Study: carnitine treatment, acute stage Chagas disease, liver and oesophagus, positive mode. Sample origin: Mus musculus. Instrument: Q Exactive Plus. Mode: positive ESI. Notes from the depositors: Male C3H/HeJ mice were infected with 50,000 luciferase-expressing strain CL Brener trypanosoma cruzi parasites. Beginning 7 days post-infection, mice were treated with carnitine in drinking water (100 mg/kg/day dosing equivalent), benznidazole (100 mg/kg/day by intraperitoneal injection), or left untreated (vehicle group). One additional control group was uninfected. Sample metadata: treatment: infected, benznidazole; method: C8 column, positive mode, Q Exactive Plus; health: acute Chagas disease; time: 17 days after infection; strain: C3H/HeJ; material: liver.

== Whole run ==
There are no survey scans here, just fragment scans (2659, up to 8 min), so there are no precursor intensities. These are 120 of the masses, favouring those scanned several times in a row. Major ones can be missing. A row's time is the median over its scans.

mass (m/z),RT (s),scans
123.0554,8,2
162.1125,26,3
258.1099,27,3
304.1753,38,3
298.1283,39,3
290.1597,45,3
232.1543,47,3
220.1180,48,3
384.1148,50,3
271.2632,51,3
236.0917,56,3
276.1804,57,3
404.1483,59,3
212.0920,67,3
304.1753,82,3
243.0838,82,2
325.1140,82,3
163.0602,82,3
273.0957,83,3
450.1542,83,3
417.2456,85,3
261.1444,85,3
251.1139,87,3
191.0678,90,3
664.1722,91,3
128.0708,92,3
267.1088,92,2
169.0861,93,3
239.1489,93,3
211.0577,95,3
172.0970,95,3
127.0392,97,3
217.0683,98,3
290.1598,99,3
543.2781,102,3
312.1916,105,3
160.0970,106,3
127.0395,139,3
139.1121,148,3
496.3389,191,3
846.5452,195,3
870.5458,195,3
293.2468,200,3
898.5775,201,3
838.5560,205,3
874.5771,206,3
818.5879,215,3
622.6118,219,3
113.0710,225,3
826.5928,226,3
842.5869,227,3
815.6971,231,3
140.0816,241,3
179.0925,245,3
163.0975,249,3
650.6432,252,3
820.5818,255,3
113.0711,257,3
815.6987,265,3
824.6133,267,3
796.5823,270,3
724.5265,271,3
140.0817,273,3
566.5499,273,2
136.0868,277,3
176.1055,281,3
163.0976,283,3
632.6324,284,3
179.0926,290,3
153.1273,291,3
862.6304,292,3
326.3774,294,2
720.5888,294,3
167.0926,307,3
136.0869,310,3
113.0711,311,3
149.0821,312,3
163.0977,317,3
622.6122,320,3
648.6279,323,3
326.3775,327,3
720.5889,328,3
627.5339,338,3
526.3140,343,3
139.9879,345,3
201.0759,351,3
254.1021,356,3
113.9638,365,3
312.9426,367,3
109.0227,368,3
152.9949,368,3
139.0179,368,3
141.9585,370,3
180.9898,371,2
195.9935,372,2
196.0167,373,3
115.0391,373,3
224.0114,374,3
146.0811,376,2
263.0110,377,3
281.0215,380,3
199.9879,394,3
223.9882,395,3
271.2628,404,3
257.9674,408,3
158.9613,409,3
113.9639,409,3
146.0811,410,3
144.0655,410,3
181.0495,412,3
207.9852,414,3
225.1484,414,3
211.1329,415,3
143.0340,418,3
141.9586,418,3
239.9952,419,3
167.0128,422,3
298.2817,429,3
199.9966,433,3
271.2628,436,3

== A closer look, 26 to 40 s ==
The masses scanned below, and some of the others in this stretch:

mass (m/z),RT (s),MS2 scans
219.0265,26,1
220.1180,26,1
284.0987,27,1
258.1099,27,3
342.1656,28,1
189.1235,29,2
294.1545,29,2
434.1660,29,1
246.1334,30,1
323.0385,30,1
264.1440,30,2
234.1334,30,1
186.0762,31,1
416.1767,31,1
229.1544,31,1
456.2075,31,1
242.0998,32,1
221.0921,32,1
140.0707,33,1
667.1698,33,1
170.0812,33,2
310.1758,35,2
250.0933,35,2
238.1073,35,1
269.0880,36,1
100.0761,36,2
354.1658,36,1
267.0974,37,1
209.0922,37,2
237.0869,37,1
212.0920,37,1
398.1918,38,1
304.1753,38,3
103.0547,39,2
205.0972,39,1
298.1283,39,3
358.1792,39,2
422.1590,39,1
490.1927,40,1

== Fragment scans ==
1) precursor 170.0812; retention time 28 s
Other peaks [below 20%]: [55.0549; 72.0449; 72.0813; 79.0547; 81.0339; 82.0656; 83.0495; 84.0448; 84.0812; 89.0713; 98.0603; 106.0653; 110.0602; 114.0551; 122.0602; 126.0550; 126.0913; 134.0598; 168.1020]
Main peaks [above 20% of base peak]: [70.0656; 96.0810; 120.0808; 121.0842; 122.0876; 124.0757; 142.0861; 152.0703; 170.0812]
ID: C8H12NO3+; most likely C8H11NO3 as [M+H]+. No structure assigned. This scan alone may not settle the call.
Candidates for C8H11NO3 [M+H]+, with the chance of each: pyridoxine, Cc1ncc(CO)c(CO)c1O (18%) | 1-(2-hydroxyethyl)-5-(hydroxymethyl)pyrrole-2-carbaldehyde, O=Cc1ccc(CO)n1CCO (4%) | none of these (78%)
Annotated peaks: 170.0812 precursor | 152.0703 C8H10NO2+ (loss of H2O) | 142.0861 C7H12NO2+ (loss of CO) | 134.0598 C8H8NO+ (loss of 2 H2O) | 126.0913 C7H12NO+ (loss of CO2) | 126.0550 C6H8NO2+ (loss of C2H4O) | 124.0757 C7H10NO+ (loss of CH2O2) | 122.0602 C7H8NO+ (loss of CH4O2) | 114.0551 C5H8NO2+ (loss of C3H4O) | 110.0602 C6H8NO+ (loss of C2H4O2) | 106.0653 C7H8N+ (loss of CH2O2 + H2O) | 98.0603 C5H8NO+ (loss of C3H4O2) | 96.0810 C6H10N+ (loss of C2H2O3) | 84.0812 C5H10N+ (loss of C3H2O3) | 84.0448 C4H6NO+ (loss of C4H6O2) | 83.0495 C5H7O+ (loss of C3H5NO2) | 82.0656 C5H8N+ (loss of C3H4O3) | 81.0339 C5H5O+ (loss of C3H7NO2) | 79.0547 C6H7+ (loss of C2H5NO3) | 72.0813 C4H10N+ (loss of C4H2O3) | 72.0449 C3H6NO+ (loss of C5H6O2) | 70.0656 C4H8N+ | 55.0549 C4H7+

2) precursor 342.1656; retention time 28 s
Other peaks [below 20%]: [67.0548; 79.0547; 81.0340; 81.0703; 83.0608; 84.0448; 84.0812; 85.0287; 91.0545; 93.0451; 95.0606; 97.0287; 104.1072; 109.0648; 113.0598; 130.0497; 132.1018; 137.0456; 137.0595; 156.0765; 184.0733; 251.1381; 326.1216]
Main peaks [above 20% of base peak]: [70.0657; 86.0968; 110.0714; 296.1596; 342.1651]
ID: Tentative composition C15H24N3O6+.
Candidates for C15H23N3O6 [M+H]+, with the chance of each: COC1CC(C(=O)NC(Cc2cnc[nH]2)C(=O)O)CC(OC)C1O (in silico) (11%) | none of these (89%)
Annotated peaks: 342.1651 precursor | 296.1596 C14H22N3O4+ (loss of CH2O2) | 251.1381 C13H19N2O3+ (loss of C2H5NO3) | 156.0765 C6H10N3O2+ | 137.0595 C8H9O2+ | 137.0456 C4H9O5+ | 132.1018 C6H14NO2+ | 130.0497 C5H8NO3+ | 113.0598 C6H9O2+ | 110.0714 C5H8N3+ | 109.0648 C7H9O+ | 104.1072 C5H14NO+ | 97.0287 C5H5O2+ | 95.0606 C5H7N2+ | 93.0451 C5H5N2+ | 91.0545 C7H7+ | 86.0968 C5H12N+ | 85.0287 C4H5O2+ | 84.0812 C5H10N+ | 84.0448 C4H6NO+ | 83.0608 C4H7N2+ | 81.0703 C6H9+ | 81.0340 C5H5O+ | 79.0547 C6H7+ | 70.0657 C4H8N+ | 67.0548 C5H7+

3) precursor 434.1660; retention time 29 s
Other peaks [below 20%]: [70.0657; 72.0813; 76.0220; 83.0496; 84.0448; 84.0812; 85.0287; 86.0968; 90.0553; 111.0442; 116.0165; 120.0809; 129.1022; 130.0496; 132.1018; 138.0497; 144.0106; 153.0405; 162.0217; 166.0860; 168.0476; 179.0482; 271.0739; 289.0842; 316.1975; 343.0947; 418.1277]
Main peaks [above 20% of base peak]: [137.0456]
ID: Fragments with one fitting formula: 130.0496 C5H8NO3+, 120.0809 C8H10N+, 90.0553 C3H8NO2+, 86.0968 C5H12N+, 84.0812 C5H10N+, 84.0448 C4H6NO+, 83.0496 C5H7O+, 72.0813 C4H10N+, 70.0657 C4H8N+.

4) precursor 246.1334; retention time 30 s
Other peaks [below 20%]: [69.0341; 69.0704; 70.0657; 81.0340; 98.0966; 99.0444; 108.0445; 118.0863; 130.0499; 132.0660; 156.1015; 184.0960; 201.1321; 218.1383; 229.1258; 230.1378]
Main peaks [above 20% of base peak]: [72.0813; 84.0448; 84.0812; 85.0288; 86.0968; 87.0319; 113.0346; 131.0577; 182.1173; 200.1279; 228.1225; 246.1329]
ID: Lipid: CAR 4:1;O (C11H19NO5, [M+H]+).
Annotated peaks: 246.1329 precursor | 228.1225 C11H18NO4+ (loss of H2O) | 218.1383 C10H20NO4+ (loss of CO) | 200.1279 C10H18NO3+ (loss of CH2O2) | 182.1173 C10H16NO2+ (loss of CH2O2 + H2O) | 156.1015 C8H14NO2+ (loss of C3H6O3) | 132.0660 C5H10NO3+ | 130.0499 C5H8NO3+ | 118.0863 C5H12NO2+ | 108.0445 C6H6NO+ | 99.0444 C5H7O2+ | 98.0966 C6H12N+ | 86.0968 C5H12N+ | 85.0288 C4H5O2+ | 84.0812 C5H10N+ | 84.0448 C4H6NO+ | 81.0340 C5H5O+ | 72.0813 C4H10N+ | 70.0657 C4H8N+ | 69.0704 C5H9+ | 69.0341 C4H5O+

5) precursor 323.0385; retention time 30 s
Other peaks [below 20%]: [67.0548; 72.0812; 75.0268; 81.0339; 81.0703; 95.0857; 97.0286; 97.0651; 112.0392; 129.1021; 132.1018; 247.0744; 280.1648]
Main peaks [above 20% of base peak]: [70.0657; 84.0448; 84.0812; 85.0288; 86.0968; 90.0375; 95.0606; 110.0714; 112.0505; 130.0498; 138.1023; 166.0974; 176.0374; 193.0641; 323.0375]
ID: Fragments with one fitting formula: 130.0498 C5H8NO3+, 112.0505 C4H6N3O+, 112.0392 C5H6NO2+, 110.0714 C5H8N3+, 97.0651 C6H9O+, 97.0286 C5H5O2+, 95.0857 C7H11+, 95.0606 C5H7N2+, 86.0968 C5H12N+, 85.0288 C4H5O2+, 84.0812 C5H10N+, 84.0448 C4H6NO+, 81.0703 C6H9+, 81.0339 C5H5O+, 72.0812 C4H10N+, 70.0657 C4H8N+, 67.0548 C5H7+. Candidate ion formulas, none certain: C8H12N4O8P+ 0.30.

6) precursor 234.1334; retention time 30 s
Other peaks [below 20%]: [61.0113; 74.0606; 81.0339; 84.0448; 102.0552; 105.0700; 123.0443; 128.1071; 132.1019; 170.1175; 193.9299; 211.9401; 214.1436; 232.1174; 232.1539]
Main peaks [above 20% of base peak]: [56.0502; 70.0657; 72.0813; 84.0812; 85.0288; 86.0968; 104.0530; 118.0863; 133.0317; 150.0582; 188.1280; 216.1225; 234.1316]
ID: C10H20NO5+; most likely C10H19NO5 as [M+H]+. No structure assigned. Likely class: Carboxylic acids and derivatives.
Candidates for C10H19NO5 [M+H]+, with the chance of each: CC(C)CC(NC(C(=O)O)C(C)O)C(=O)O (11%) | none of these (89%)
Annotated peaks: 234.1316 precursor | 216.1225 C10H18NO4+ (loss of H2O) | 188.1280 C9H18NO3+ (loss of CH2O2) | 170.1175 C9H16NO2+ (loss of CH2O2 + H2O) | 132.1019 C6H14NO2+ | 128.1071 C7H14NO+ | 123.0443 C7H7O2+ | 118.0863 C5H12NO2+ | 105.0700 C8H9+ | 102.0552 C4H8NO2+ | 86.0968 C5H12N+ | 85.0288 C4H5O2+ | 84.0812 C5H10N+ | 84.0448 C4H6NO+ | 81.0339 C5H5O+ | 74.0606 C3H8NO+ | 72.0813 C4H10N+ | 70.0657 C4H8N+ | 56.0502 C3H6N+

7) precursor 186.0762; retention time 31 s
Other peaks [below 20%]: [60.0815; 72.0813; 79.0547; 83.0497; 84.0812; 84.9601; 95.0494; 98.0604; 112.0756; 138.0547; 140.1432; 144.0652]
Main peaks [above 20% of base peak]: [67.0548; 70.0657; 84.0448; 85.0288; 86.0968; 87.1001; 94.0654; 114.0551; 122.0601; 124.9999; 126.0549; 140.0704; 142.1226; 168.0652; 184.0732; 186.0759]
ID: Level 4: C8H11NO4 | [M+H]+.
Annotated peaks: 168.0652 C8H10NO3+ (loss of H2O) | 144.0652 C6H10NO3+ (loss of C2H2O) | 140.0704 C7H10NO2+ (loss of CH2O2) | 138.0547 C7H8NO2+ (loss of CH4O2) | 126.0549 C6H8NO2+ (loss of C2H4O2) | 122.0601 C7H8NO+ (loss of CH2O2 + H2O) | 114.0551 C5H8NO2+ (loss of C3H4O2) | 112.0756 C6H10NO+ (loss of C2H2O3) | 98.0604 C5H8NO+ (loss of C3H4O3) | 95.0494 C6H7O+ (loss of C2H5NO3) | 94.0654 C6H8N+ (loss of C2H4O4) | 86.0968 C5H12N+ (loss of C3O4) | 85.0288 C4H5O2+ | 84.0812 C5H10N+ | 84.0448 C4H6NO+ | 83.0497 C5H7O+ | 79.0547 C6H7+ | 72.0813 C4H10N+ | 70.0657 C4H8N+ | 67.0548 C5H7+

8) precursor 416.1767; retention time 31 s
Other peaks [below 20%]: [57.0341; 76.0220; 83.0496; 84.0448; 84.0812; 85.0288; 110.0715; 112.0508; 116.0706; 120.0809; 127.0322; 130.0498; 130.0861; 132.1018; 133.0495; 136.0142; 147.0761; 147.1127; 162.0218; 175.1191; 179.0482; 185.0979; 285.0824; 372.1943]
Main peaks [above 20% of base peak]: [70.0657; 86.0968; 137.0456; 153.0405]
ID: Fragments with one fitting formula: 147.1127 C6H15N2O2+, 147.0761 C5H11N2O3+, 130.0498 C5H8NO3+, 120.0809 C8H10N+, 116.0706 C5H10NO2+, 86.0968 C5H12N+, 85.0288 C4H5O2+, 84.0812 C5H10N+, 84.0448 C4H6NO+, 83.0496 C5H7O+, 70.0657 C4H8N+, 57.0341 C3H5O+. Candidate ion formulas, none certain: C16H26N5O8+ 0.09.

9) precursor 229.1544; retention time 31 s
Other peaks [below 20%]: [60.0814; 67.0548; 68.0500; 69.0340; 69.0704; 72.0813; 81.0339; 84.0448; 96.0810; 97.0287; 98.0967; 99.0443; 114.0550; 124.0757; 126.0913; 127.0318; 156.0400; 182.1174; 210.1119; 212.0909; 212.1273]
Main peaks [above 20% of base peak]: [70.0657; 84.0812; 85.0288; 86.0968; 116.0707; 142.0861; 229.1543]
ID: Tentative composition C11H21N2O3+.
Candidates, with the chance of each: Leucylproline, CC(C)CC(N)C(=O)N1CCCC1C(=O)O as [M+H]+ (6%) | isoproterenol, CC(C)NCC(O)c1ccc(O)c(O)c1 as [M+NH4]+ (5%) | none of these (89%)
Annotated peaks: 229.1543 precursor | 182.1174 C10H16NO2+ (loss of CH5NO) | 142.0861 C7H12NO2+ (loss of C4H9NO) | 126.0913 C7H12NO+ | 124.0757 C7H10NO+ | 116.0707 C5H10NO2+ | 114.0550 C5H8NO2+ | 99.0443 C5H7O2+ | 98.0967 C6H12N+ | 97.0287 C5H5O2+ | 96.0810 C6H10N+ | 86.0968 C5H12N+ | 85.0288 C4H5O2+ | 84.0812 C5H10N+ | 84.0448 C4H6NO+ | 81.0339 C5H5O+ | 72.0813 C4H10N+ | 70.0657 C4H8N+ | 69.0704 C5H9+ | 69.0340 C4H5O+ | 68.0500 C4H6N+ | 67.0548 C5H7+ | 60.0814 C3H10N+

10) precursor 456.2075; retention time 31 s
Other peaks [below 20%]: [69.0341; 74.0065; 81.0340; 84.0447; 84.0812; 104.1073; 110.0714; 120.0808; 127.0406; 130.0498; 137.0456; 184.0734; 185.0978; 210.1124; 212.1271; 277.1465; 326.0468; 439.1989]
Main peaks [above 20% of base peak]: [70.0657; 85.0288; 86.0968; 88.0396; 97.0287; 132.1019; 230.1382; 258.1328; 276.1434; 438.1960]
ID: C18H34NO12+; most likely C18H33NO12 as [M+H]+. No structure assigned.
Candidates for C18H33NO12 [M+H]+, with the chance of each: CC(C)CC(NCC1(O)OC(CO)C(OC2OC(CO)C(O)C(O)C2O)C1O)C(=O)O (10%) | CC(C)CC(NCC1(O)OCC(O)C(OC2OC(CO)C(O)C(O)C2O)C1O)C(=O)O (8%) | none of these (82%)
Annotated peaks: 438.1960 C18H32NO11+ (loss of H2O) | 326.0468 C10H14O12+• | 276.1434 C12H22NO6+ | 258.1328 C12H20NO5+ | 230.1382 C11H20NO4+ | 210.1124 C11H16NO3+ | 137.0456 C4H9O5+ | 132.1019 C6H14NO2+ | 130.0498 C5H8NO3+ | 120.0808 C8H10N+ | 104.1073 C5H14NO+ | 97.0287 C5H5O2+ | 88.0396 C3H6NO2+ | 86.0968 C5H12N+ | 85.0288 C4H5O2+ | 84.0812 C5H10N+ | 84.0447 C4H6NO+ | 81.0340 C5H5O+ | 70.0657 C4H8N+ | 69.0341 C4H5O+

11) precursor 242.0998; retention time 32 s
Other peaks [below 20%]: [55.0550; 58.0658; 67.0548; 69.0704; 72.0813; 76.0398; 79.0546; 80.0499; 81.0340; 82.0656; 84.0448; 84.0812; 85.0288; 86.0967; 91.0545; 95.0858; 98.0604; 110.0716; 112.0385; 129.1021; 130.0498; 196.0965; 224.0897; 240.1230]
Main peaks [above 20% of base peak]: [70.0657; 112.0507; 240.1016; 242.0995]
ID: Tentative composition C9H17NNaO5+.
Candidates for C9H17NO5 [M+Na]+, with the chance of each: pantothenic acid, CC(C)(CO)C(O)C(=O)NCCC(=O)O (17%) | none of these (83%)
Annotated peaks: 242.0995 precursor | 224.0897 C9H15NNaO4+ (loss of H2O) | 130.0498 C5H8NO3+ | 98.0604 C5H8NO+ | 95.0858 C7H11+ | 91.0545 C7H7+ | 86.0967 C5H12N+ | 85.0288 C4H5O2+ | 84.0812 C5H10N+ | 84.0448 C4H6NO+ | 82.0656 C5H8N+ | 81.0340 C5H5O+ | 80.0499 C5H6N+ | 79.0546 C6H7+ | 76.0398 C2H6NO2+ | 72.0813 C4H10N+ | 70.0657 C4H8N+ | 69.0704 C5H9+ | 67.0548 C5H7+ | 58.0658 C3H8N+ | 55.0550 C4H7+

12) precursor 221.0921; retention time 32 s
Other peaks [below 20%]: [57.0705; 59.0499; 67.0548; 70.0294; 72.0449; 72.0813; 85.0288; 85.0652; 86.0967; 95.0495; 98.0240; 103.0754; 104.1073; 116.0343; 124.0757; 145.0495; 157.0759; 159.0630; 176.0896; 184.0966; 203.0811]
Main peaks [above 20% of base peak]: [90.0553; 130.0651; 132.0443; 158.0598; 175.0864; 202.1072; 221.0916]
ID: Tentatively Oxindolylalanine, NC(CC1C(=O)Nc2ccccc21)C(=O)O (C11H12N2O3, [M+H]+).
Candidates for C11H12N2O3 [M+H]+, with the chance of each: Oxindolylalanine, NC(CC1C(=O)Nc2ccccc21)C(=O)O (54%) | 2-(3-amino-2-oxo-3,4-dihydro-1H-quinolin-4-yl)acetic acid, NC1C(=O)Nc2ccccc2C1CC(=O)O (4%) | 2-amino-3-(3-hydroxyindol-3-yl)propanoic acid, NC(CC1(O)C=Nc2ccccc21)C(=O)O (4%) | O=C(O)C1CC2(O)c3ccccc3NC2N1 (4%) | none of these (34%)
Annotated peaks: 221.0916 precursor | 203.0811 C11H11N2O2+ (loss of H2O) | 175.0864 C10H11N2O+ (loss of CH2O2) | 158.0598 C10H8NO+ (loss of CH5NO2) | 157.0759 C10H9N2+ (loss of CH2O2 + H2O) | 132.0443 C8H6NO+ (loss of C3H7NO2) | 130.0651 C9H8N+ (loss of C2H5NO3) | 124.0757 C7H10NO+ (loss of C4H3NO2) | 116.0343 C4H6NO3+ | 98.0240 C4H4NO2+ | 95.0495 C6H7O+ | 90.0553 C3H8NO2+ | 85.0652 C5H9O+ | 85.0288 C4H5O2+ | 72.0449 C3H6NO+ | 70.0294 C3H4NO+ | 67.0548 C5H7+ | 59.0499 C3H7O+ | 57.0705 C4H9+

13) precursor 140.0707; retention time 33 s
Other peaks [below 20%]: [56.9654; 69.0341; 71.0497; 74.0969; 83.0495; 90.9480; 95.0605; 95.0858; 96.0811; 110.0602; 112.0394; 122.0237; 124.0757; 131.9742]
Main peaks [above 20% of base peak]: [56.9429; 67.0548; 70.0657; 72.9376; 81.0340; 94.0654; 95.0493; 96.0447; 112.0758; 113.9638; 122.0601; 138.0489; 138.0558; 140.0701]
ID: Tentative composition C7H10NO2+. This scan alone may not settle the call.
Annotated peaks: 140.0701 precursor | 122.0601 C7H8NO+ (loss of H2O) | 112.0758 C6H10NO+ (loss of CO) | 112.0394 C5H6NO2+ (loss of C2H4) | 110.0602 C6H8NO+ (loss of CH2O) | 96.0811 C6H10N+ (loss of CO2) | 96.0447 C5H6NO+ (loss of C2H4O) | 95.0493 C6H7O+ (loss of CH3NO) | 94.0654 C6H8N+ (loss of CH2O2) | 83.0495 C5H7O+ (loss of C2H3NO) | 81.0340 C5H5O+ (loss of C2H5NO) | 71.0497 C4H7O+ (loss of C3H3NO) | 70.0657 C4H8N+ (loss of C3H2O2) | 69.0341 C4H5O+ (loss of C3H5NO) | 67.0548 C5H7+ (loss of C2H3NO2)

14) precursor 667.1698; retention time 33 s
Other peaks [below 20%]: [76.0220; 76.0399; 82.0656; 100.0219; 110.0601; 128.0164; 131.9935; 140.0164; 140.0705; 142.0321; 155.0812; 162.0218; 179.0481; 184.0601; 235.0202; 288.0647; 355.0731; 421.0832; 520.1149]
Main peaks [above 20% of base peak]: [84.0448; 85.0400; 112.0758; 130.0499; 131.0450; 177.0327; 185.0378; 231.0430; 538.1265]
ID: Fragments with one fitting formula: 130.0499 C5H8NO3+, 85.0400 C3H5N2O+, 84.0448 C4H6NO+, 82.0656 C5H8N+, 76.0399 C2H6NO2+.

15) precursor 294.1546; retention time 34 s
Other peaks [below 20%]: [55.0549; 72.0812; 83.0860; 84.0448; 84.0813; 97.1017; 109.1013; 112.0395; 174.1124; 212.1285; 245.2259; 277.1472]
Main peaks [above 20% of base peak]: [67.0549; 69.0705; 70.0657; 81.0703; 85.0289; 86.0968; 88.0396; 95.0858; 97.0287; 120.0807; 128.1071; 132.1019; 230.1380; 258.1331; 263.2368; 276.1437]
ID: C12H24NO7+; most likely C12H23NO7 as [M+H]+. No structure assigned.
Candidates for C12H23NO7 [M+H]+, with the chance of each: CC(C)CC(NC(C=O)C(O)C(O)C(O)CO)C(=O)O (39%) | CC(C)CC(N)C(=O)OCC(O)C(O)C(O)C(O)C=O (7%) | CCC(C)C(NC(C=O)C(O)C(O)C(O)CO)C(=O)O (in silico) (4%) | CC(C)(C)C(N)C(=O)OCC(=O)C(O)C(O)C(O)CO (3%) | CCC(C)C(N)C(=O)OC(C=O)C(O)C(O)C(O)CO (3%) | none of these (44%)
Annotated peaks: 276.1437 C12H22NO6+ (loss of H2O) | 258.1331 C12H20NO5+ (loss of 2 H2O) | 230.1380 C11H20NO4+ (loss of CH2O2 + H2O) | 212.1285 C11H18NO3+ | 174.1124 C8H16NO3+ | 132.1019 C6H14NO2+ | 128.1071 C7H14NO+ | 120.0807 C8H10N+ | 112.0395 C5H6NO2+ | 109.1013 C8H13+ | 97.1017 C7H13+ | 97.0287 C5H5O2+ | 95.0858 C7H11+ | 88.0396 C3H6NO2+ | 86.0968 C5H12N+ | 85.0289 C4H5O2+ | 84.0813 C5H10N+ | 84.0448 C4H6NO+ | 83.0860 C6H11+ | 81.0703 C6H9+ | 72.0812 C4H10N+ | 70.0657 C4H8N+ | 69.0705 C5H9+ | 67.0549 C5H7+ | 55.0549 C4H7+

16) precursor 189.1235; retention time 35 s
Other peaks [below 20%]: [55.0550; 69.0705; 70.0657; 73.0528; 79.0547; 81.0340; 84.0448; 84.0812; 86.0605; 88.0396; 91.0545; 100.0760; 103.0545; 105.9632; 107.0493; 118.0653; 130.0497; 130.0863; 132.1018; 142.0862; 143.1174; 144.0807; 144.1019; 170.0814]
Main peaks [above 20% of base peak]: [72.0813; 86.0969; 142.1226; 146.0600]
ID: C8H17N2O3+; most likely C8H16N2O3 as [M+H]+. No structure assigned.
Candidates for C8H16N2O3 [M+H]+, with the chance of each: Gly-Ile, CCC(C)C(NC(=O)CN)C(=O)O (6%) | Ala-Val, CC(N)C(=O)NC(C(=O)O)C(C)C (4%) | Val-L-Ala, CC(NC(=O)C(N)C(C)C)C(=O)O (3%) | none of these (87%)
Annotated peaks: 144.1019 C7H14NO2+ (loss of CH3NO) | 143.1174 C7H15N2O+ (loss of CH2O2) | 142.0862 C7H12NO2+ (loss of CH5NO) | 132.1018 C6H14NO2+ (loss of C2H3NO) | 130.0863 C6H12NO2+ (loss of C2H5NO) | 130.0497 C5H8NO3+ (loss of C3H9N) | 118.0653 C8H8N+ | 107.0493 C7H7O+ | 100.0760 C5H10NO+ (loss of C3H7NO2) | 91.0545 C7H7+ | 88.0396 C3H6NO2+ | 86.0969 C5H12N+ | 86.0605 C4H8NO+ | 84.0812 C5H10N+ | 84.0448 C4H6NO+ | 81.0340 C5H5O+ | 79.0547 C6H7+ | 72.0813 C4H10N+ | 70.0657 C4H8N+ | 69.0705 C5H9+ | 55.0550 C4H7+

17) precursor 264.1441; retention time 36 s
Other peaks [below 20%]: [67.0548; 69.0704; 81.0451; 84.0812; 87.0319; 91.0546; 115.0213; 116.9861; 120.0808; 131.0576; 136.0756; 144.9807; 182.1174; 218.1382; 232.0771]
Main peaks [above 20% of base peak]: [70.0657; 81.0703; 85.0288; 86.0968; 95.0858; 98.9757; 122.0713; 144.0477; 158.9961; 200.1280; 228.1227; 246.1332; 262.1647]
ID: Tentative composition C11H22NO6+.
Annotated peaks: 246.1332 C11H20NO5+ (loss of H2O) | 228.1227 C11H18NO4+ (loss of 2 H2O) | 218.1382 C10H20NO4+ (loss of CH2O2) | 200.1280 C10H18NO3+ (loss of CH2O2 + H2O) | 182.1174 C10H16NO2+ | 136.0756 C8H10NO+ | 120.0808 C8H10N+ | 95.0858 C7H11+ | 91.0546 C7H7+ | 86.0968 C5H12N+ | 85.0288 C4H5O2+ | 84.0812 C5H10N+ | 81.0703 C6H9+ | 70.0657 C4H8N+ | 69.0704 C5H9+ | 67.0548 C5H7+

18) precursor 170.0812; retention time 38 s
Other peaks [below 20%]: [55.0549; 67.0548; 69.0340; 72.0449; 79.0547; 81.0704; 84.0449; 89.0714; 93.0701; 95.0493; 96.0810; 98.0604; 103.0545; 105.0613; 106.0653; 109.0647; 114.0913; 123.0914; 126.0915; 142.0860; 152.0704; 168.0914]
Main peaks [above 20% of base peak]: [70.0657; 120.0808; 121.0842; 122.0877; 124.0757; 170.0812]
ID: Composition C8H12NO3+; not identified further. This scan alone may not settle the call.

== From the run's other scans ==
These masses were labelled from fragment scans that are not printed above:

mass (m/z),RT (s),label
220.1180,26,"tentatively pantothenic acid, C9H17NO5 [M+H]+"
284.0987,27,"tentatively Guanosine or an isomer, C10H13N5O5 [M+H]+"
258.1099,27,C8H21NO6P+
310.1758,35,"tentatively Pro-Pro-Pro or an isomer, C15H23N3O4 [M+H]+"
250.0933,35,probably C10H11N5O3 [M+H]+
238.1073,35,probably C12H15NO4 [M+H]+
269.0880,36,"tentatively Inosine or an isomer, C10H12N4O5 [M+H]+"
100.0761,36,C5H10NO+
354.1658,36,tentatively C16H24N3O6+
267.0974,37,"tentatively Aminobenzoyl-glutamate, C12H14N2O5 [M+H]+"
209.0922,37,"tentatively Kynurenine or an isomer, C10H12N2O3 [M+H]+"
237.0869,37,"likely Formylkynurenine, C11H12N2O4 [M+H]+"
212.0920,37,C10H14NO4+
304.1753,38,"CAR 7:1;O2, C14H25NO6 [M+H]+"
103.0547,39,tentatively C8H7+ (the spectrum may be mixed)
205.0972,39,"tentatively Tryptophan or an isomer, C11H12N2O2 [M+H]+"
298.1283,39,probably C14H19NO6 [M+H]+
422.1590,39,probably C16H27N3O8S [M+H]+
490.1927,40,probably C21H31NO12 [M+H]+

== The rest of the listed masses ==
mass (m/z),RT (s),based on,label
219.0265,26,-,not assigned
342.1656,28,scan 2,tentatively C15H24N3O6+
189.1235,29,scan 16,probably C8H16N2O3 [M+H]+
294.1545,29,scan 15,probably C12H23NO7 [M+H]+
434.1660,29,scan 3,not assigned
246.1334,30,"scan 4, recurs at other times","CAR 4:1;O, C11H19NO5 [M+H]+ (perhaps background, or a peak's tail)"
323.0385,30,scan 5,not assigned
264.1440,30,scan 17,tentatively C11H22NO6+
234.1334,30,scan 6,probably C10H19NO5 [M+H]+
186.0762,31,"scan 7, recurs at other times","probably C8H11NO4 [M+H]+ (perhaps background, or a peak's tail)"
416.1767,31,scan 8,not assigned
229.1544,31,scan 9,tentatively C11H21N2O3+
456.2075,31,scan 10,probably C18H33NO12 [M+H]+
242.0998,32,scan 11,tentatively C9H17NNaO5+
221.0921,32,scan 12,"tentatively Oxindolylalanine, C11H12N2O3 [M+H]+"
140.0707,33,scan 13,tentatively C7H10NO2+
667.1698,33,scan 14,not assigned
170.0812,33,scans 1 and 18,probably C8H11NO3 [M+H]+
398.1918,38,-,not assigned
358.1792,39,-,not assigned